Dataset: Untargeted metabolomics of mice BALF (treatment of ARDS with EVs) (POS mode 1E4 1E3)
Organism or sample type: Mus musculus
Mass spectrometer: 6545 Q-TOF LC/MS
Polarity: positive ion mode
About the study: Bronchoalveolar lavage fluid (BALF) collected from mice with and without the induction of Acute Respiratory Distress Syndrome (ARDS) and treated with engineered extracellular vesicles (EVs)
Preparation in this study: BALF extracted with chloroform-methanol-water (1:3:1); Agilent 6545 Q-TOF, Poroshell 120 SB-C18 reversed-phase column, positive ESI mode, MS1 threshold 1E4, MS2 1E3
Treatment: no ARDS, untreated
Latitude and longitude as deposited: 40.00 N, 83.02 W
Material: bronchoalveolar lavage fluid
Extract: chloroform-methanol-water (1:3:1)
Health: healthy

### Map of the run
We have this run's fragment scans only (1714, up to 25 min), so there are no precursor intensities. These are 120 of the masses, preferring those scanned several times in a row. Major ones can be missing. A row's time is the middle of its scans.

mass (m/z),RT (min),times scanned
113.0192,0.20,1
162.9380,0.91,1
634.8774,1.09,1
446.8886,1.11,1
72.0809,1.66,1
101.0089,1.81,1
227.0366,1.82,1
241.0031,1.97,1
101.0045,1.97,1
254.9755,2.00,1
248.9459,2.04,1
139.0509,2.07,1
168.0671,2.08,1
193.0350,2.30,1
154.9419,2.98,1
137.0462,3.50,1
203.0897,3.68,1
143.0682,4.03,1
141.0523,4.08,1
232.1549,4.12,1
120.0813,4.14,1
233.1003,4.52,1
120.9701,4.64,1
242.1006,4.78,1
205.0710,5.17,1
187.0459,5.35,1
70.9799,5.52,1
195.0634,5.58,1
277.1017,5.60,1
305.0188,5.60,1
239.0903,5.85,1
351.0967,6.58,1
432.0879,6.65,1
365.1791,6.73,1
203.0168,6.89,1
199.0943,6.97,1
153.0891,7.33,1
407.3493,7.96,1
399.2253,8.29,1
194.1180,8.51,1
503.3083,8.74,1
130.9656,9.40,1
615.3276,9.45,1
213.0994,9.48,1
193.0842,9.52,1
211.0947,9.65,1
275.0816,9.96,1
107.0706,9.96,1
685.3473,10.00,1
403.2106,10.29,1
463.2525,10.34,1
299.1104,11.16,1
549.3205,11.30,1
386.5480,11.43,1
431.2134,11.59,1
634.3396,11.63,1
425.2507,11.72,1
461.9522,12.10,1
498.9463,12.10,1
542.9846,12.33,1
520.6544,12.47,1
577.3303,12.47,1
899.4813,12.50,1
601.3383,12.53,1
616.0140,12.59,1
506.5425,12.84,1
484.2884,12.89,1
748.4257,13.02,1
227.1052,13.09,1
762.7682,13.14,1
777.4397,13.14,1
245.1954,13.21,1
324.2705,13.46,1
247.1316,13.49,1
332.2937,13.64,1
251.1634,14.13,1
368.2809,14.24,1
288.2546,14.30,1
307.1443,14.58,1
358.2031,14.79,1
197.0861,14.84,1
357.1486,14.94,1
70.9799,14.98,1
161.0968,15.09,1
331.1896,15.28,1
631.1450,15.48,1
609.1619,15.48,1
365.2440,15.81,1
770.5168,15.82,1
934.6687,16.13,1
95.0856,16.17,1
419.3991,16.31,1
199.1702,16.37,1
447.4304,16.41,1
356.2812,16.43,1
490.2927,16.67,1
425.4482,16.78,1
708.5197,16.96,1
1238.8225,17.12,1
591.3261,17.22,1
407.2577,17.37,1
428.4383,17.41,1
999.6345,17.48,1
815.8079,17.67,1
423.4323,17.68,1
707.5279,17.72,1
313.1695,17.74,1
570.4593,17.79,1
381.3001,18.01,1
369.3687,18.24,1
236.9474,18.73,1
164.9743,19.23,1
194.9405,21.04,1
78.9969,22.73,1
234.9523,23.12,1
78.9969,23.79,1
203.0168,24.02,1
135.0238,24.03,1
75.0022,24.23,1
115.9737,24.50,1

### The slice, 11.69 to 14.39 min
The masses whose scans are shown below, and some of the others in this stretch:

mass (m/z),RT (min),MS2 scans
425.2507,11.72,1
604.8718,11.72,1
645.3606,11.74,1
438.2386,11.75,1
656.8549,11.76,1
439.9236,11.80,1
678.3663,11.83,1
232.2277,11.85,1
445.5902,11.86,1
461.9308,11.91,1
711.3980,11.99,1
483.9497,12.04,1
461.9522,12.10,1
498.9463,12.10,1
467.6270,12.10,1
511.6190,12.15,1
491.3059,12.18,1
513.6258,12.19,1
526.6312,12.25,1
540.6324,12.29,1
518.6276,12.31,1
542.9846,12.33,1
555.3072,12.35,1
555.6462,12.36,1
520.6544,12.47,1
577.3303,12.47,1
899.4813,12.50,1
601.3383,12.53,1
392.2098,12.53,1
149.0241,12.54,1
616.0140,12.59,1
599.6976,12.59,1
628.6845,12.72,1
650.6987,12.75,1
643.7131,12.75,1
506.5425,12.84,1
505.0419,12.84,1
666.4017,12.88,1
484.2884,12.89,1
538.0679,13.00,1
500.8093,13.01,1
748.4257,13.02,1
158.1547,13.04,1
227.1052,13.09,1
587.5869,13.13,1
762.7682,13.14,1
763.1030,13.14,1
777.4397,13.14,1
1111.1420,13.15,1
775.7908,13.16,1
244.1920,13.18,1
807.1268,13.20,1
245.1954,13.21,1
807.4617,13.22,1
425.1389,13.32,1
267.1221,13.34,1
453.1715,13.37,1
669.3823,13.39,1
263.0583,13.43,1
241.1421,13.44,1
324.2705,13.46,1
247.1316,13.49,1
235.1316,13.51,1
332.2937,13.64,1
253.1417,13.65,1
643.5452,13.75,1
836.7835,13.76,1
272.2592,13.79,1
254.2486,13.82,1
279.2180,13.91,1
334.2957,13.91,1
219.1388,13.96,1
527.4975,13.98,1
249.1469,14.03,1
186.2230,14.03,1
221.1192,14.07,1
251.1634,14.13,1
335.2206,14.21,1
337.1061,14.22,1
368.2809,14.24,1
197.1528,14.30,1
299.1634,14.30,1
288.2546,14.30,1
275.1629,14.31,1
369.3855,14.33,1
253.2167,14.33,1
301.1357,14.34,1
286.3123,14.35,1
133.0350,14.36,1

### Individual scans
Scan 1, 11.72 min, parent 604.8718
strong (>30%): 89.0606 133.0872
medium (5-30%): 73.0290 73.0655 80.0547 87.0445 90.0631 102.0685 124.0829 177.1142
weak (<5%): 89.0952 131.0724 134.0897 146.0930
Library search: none. Formula: undetermined.

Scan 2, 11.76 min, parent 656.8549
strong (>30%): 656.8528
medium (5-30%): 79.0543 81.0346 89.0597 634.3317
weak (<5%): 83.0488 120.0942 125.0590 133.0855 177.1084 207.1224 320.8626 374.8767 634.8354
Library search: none. Formula: undetermined.

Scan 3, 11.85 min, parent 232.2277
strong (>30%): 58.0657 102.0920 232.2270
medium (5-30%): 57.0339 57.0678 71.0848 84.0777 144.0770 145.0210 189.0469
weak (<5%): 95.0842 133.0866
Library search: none. Ranked ion formulas (unconfirmed): C13H30NO2+ 0.56. Under C13H30NO2+: fragment formulas: 102.0920 C5H12NO+, 71.0848 C5H11+, 58.0657 C3H8N+, 57.0339 C3H5O+.

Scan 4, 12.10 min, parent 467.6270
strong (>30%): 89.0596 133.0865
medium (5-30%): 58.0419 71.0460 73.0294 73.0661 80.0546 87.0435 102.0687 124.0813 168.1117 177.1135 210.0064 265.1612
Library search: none. Formula: undetermined.

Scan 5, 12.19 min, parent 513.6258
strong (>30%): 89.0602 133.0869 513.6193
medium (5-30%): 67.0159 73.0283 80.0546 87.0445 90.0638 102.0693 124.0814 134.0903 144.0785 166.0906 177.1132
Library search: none. Formula: undetermined.

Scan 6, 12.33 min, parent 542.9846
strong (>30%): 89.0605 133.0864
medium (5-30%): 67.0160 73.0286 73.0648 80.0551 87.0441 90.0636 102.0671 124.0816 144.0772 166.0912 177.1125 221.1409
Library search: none. Formula: undetermined.

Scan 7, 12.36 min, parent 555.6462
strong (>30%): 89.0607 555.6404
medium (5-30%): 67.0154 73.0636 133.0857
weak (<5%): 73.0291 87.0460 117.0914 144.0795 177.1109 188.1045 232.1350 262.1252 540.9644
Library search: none. Formula: undetermined.

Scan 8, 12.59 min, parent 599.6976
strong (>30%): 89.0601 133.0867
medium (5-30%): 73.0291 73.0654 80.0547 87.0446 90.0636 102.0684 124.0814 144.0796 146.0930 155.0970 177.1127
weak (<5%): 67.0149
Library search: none. Formula: undetermined.

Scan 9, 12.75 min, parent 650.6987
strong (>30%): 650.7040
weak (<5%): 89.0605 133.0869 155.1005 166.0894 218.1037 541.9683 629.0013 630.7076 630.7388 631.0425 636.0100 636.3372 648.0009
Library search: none. Formula: undetermined.

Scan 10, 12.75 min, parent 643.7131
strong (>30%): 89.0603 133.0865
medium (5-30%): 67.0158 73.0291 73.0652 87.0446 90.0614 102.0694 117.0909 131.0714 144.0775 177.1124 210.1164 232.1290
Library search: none. Formula: undetermined.

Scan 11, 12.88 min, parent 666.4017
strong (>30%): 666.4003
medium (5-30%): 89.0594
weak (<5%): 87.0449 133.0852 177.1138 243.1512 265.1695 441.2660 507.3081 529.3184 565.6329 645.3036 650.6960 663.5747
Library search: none. Formula: undetermined.

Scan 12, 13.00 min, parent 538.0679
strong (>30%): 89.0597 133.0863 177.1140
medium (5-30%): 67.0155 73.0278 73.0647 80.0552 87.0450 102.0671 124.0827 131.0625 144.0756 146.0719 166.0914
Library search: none. Formula: undetermined.

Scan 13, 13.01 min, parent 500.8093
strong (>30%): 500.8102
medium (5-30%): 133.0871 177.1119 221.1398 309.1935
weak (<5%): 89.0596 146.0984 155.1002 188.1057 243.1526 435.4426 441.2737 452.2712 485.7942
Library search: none. Formula: undetermined.

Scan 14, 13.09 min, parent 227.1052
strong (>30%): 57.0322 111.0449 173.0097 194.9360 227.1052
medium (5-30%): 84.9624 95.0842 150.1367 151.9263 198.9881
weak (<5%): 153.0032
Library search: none. Formula: undetermined.

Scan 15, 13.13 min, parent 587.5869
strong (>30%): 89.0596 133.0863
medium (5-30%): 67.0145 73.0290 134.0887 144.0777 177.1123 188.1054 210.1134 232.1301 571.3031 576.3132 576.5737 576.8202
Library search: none. Formula: undetermined.

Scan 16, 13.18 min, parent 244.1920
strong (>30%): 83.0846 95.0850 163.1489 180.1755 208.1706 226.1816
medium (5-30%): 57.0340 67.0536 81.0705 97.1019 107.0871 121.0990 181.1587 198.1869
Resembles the [M+H]+ spectrum of Brassylic acid (O=C(O)CCCCCCCCCCCC(=O)O, m/z 245.1747); the precursor differs by +HN -O. Ion C13H26NO3+, neutral C13H25NO3. The link is tentative.
Peak assignments:
  m/z 67.0536 C5H7+
  m/z 81.0705 C6H9+
  m/z 83.0846 C6H11+
  m/z 95.0850 C7H11+
  m/z 97.1019 C7H13+
  m/z 163.1489 C12H19+
  m/z 180.1755 C12H22N+ loss of CH2O2 + H2O
  m/z 181.1587 C12H21O+ loss of CH5NO2
  m/z 198.1869 C12H24NO+ loss of CH2O2
  m/z 208.1706 C13H22NO+ loss of 2 H2O
  m/z 226.1816 C13H24NO2+ loss of H2O

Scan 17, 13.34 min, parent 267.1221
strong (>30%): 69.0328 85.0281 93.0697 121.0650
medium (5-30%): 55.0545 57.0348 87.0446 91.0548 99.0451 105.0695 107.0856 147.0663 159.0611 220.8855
Ion formula C14H19O5+; adduct and structure open. Estimated probability 1.00.
Candidates for C14H20O6 [M+H-H2O]+, with the chance of each:
  Cc1ccc(C2OC(CO)C(O)C(C(O)CO)O2)cc1: 0.06
  Cc1ccc(C2OCC(O)C(C(O)C(O)CO)O2)cc1: 0.06
  none of these: 0.88
Peak assignments:
  m/z 55.0545 C4H7+
  m/z 69.0328 C4H5O+
  m/z 85.0281 C4H5O2+
  m/z 87.0446 C4H7O2+
  m/z 91.0548 C7H7+
  m/z 93.0697 C7H9+
  m/z 99.0451 C5H7O2+
  m/z 105.0695 C8H9+
  m/z 107.0856 C8H11+
  m/z 121.0650 C8H9O+
  m/z 147.0663 C6H11O4+

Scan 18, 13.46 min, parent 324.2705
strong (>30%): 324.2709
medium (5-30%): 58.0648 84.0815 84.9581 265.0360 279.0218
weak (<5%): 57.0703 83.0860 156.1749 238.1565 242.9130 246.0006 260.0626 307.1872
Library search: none. Formula: undetermined.

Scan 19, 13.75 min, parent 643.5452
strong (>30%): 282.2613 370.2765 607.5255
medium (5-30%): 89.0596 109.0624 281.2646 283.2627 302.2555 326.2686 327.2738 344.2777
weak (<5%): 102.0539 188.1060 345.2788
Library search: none. Formula: undetermined. Neutral losses: 2 H2O to 607.5255.

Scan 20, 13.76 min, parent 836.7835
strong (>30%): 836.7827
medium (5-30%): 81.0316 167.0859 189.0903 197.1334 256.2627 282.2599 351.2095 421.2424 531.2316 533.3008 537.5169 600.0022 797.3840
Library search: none. Formula: undetermined.

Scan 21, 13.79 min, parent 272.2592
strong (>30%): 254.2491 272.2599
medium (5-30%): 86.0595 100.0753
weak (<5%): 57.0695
Likely formula C16H33NO2 ([M+H]+, ion C16H34NO2+). Estimated probability 0.81.
Candidates for C16H33NO2 [M+H]+, with the chance of each:
  CCCCCCCCCCCCN1CCOC(O)C1 (in silico): 0.11
  none of these: 0.89
Peak assignments:
  m/z 86.0595 C4H8NO+
  m/z 100.0753 C5H10NO+
  m/z 254.2491 C16H32NO+ loss of H2O
  m/z 272.2599 C16H34NO2+ (precursor)

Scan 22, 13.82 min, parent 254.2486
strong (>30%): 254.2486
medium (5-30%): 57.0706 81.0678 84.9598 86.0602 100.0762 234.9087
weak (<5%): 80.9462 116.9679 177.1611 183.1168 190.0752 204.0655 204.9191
Tentative composition C16H32NO+. This ion alone may not settle the call.

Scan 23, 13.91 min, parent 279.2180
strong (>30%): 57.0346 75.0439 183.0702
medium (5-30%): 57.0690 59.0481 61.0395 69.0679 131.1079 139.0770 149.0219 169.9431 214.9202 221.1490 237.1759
Tentative composition C14H31O5+. Estimated probability 0.59.
Candidates for C14H30O5 [M+H]+, with the chance of each:
  3-(3-ethoxy-2-hexoxypropoxy)propane-1,2-diol, CCCCCCOC(COCC)COCC(O)CO: 0.13
  3-(3-hydroxy-2-octoxypropoxy)propane-1,2-diol, CCCCCCCCOC(CO)COCC(O)CO: 0.05
  3-(1-hydroxy-3-octan-3-yloxypropan-2-yl)oxypropane-1,2-diol, CCCCCC(CC)OCC(CO)OCC(O)CO: 0.03
  3-(1-hydroxy-3-octoxypropan-2-yl)oxypropane-1,2-diol, CCCCCCCCOCC(CO)OCC(O)CO: 0.03
  none of these: 0.76
Peak assignments:
  m/z 57.0346 C3H5O+
  m/z 57.0690 C4H9+
  m/z 59.0481 C3H7O+
  m/z 75.0439 C3H7O2+
  m/z 131.1079 C7H15O2+

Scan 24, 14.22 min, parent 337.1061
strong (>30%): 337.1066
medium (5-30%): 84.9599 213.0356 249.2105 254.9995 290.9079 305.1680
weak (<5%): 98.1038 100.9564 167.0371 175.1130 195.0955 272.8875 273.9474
Tentative composition C18H18NaO5+. This ion alone may not settle the call.

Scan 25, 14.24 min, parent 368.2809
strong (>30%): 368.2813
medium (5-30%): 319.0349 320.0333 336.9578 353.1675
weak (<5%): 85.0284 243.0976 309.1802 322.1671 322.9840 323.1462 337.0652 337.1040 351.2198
Tentative composition C21H38NO4+. A better scan would help confirm this.

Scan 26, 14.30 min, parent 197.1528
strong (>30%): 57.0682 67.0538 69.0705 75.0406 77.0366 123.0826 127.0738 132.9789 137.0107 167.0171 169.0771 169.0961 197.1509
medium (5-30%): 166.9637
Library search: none. Formula: undetermined.

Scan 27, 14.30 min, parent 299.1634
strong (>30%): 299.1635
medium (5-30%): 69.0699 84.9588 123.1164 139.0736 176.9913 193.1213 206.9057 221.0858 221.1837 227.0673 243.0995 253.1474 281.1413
Tentative composition C17H24NaO3+. This ion alone may not settle the call.

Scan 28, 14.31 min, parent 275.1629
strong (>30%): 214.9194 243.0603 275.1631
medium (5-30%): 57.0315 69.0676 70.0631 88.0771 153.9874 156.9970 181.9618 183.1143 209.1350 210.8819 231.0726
Tentative composition C12H23N2O5+. The call may need more than this one scan.

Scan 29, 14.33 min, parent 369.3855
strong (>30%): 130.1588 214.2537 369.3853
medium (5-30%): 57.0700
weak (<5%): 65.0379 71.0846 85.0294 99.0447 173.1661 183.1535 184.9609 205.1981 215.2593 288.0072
Tentative composition C23H49N2O+. A better scan would help confirm this. Estimated probability 0.78.
Peak assignments:
  m/z 57.0700 C4H9+
  m/z 65.0379 C5H5+
  m/z 71.0846 C5H11+
  m/z 130.1588 C8H20N+
  m/z 173.1661 C9H21N2O+
  m/z 214.2537 C14H32N+
  m/z 369.3853 C23H49N2O+ (precursor)

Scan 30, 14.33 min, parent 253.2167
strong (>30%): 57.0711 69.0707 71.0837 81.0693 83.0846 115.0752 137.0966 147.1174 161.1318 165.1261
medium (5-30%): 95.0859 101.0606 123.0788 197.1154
Ion formula C16H29O2+; adduct and structure open. Estimated probability 0.98.
Peak assignments:
  m/z 57.0711 C4H9+
  m/z 69.0707 C5H9+
  m/z 81.0693 C6H9+
  m/z 83.0846 C6H11+
  m/z 95.0859 C7H11+
  m/z 101.0606 C5H9O2+
  m/z 115.0752 C6H11O2+
  m/z 137.0966 C9H13O+

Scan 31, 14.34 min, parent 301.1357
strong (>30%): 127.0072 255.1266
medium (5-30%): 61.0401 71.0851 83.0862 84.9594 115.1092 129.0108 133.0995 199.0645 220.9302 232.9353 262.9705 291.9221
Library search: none. Formula: undetermined.

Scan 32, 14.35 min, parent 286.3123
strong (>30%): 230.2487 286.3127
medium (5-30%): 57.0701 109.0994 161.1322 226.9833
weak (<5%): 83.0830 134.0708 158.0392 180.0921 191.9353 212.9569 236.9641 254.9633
Likely formula C18H39NO ([M+H]+, ion C18H40NO+). Estimated probability 0.78.
Peak assignments:
  m/z 57.0701 C4H9+
  m/z 230.2487 C14H32NO+ loss of C4H8
  m/z 286.3127 C18H40NO+ (precursor)

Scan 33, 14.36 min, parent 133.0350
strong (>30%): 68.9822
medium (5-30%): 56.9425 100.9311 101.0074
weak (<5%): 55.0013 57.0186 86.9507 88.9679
Likely magnesium adduct ion: MgC3H9O4+. Estimated probability 0.74.

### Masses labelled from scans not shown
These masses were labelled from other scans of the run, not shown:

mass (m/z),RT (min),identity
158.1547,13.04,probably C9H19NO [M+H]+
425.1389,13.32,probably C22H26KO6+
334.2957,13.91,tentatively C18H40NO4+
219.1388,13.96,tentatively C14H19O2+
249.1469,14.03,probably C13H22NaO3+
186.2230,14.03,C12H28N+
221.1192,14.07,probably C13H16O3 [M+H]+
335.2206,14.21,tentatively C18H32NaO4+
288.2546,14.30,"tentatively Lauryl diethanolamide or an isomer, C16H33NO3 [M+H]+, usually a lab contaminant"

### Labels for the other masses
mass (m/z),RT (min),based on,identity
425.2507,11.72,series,"probably an ethoxylated polymer, in a series with steps of C2H4O"
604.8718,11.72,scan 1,not assigned
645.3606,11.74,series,"probably an ethoxylated polymer, in a series with steps of C2H4O"
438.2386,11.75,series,"probably an ethoxylated polymer, in a series with steps of C2H4O"
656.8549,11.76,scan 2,not assigned
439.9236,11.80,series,"probably an ethoxylated polymer, in a series with steps of C2H4O"
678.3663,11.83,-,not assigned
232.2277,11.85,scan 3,not assigned
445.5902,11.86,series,"probably an ethoxylated polymer, in a series with steps of C2H4O"
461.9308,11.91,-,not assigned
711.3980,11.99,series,"probably an ethoxylated polymer, in a series with steps of C2H4O"
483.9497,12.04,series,"probably an ethoxylated polymer, in a series with steps of C2H4O"
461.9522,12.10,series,"probably an ethoxylated polymer, in a series with steps of C2H4O"
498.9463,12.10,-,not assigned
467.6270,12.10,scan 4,not assigned
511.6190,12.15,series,"probably an ethoxylated polymer, in a series with steps of C2H4O"
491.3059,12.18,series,"probably an ethoxylated polymer, in a series with steps of C2H4O"
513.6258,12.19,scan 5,not assigned
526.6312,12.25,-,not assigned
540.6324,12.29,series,"probably an ethoxylated polymer, in a series with steps of C2H4O"
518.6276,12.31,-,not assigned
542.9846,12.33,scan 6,not assigned
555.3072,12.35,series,"probably an ethoxylated polymer, in a series with steps of C2H4O"
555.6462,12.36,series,"probably an ethoxylated polymer, in a series with steps of C2H4O"
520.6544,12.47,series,"probably an ethoxylated polymer, in a series with steps of C2H4O"
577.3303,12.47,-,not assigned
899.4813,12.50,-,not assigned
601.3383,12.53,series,"probably an ethoxylated polymer, in a series with steps of C2H4O"
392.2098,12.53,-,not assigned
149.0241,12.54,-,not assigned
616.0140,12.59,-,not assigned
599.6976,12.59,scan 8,not assigned
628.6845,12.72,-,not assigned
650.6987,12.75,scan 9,not assigned
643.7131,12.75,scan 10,not assigned
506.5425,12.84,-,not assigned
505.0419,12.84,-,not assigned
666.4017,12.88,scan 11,not assigned
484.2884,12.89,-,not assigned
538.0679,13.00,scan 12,not assigned
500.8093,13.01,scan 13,not assigned
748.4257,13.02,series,"probably an ethoxylated polymer, in a series with steps of C2H4O"
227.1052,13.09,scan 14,not assigned
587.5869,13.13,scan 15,not assigned
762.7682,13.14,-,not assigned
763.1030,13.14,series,"probably an ethoxylated polymer, in a series with steps of C2H4O"
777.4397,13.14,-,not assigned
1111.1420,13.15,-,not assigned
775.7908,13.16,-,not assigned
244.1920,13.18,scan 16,probably C13H25NO3 [M+H]+
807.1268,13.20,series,"probably an ethoxylated polymer, in a series with steps of C2H4O"
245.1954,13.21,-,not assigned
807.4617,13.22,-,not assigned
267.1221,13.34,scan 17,C14H19O5+
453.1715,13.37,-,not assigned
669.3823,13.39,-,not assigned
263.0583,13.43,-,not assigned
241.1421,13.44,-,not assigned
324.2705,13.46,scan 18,not assigned
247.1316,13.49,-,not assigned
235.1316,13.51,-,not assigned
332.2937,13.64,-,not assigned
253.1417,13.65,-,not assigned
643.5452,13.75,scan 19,not assigned
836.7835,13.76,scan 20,not assigned
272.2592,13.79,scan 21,probably C16H33NO2 [M+H]+
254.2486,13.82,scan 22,tentatively C16H32NO+
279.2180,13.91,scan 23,tentatively C14H31O5+
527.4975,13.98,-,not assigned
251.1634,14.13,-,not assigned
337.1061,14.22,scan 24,tentatively C18H18NaO5+
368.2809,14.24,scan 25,tentatively C21H38NO4+
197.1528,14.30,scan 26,not assigned
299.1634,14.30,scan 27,tentatively C17H24NaO3+
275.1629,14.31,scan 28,tentatively C12H23N2O5+
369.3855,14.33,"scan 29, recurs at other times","tentatively C23H49N2O+ (perhaps background, or a peak's tail)"
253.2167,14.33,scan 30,C16H29O2+
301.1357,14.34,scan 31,not assigned
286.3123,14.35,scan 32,probably C18H39NO [M+H]+
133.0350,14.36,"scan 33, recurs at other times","probably a magnesium adduct ion (perhaps background, or a peak's tail)"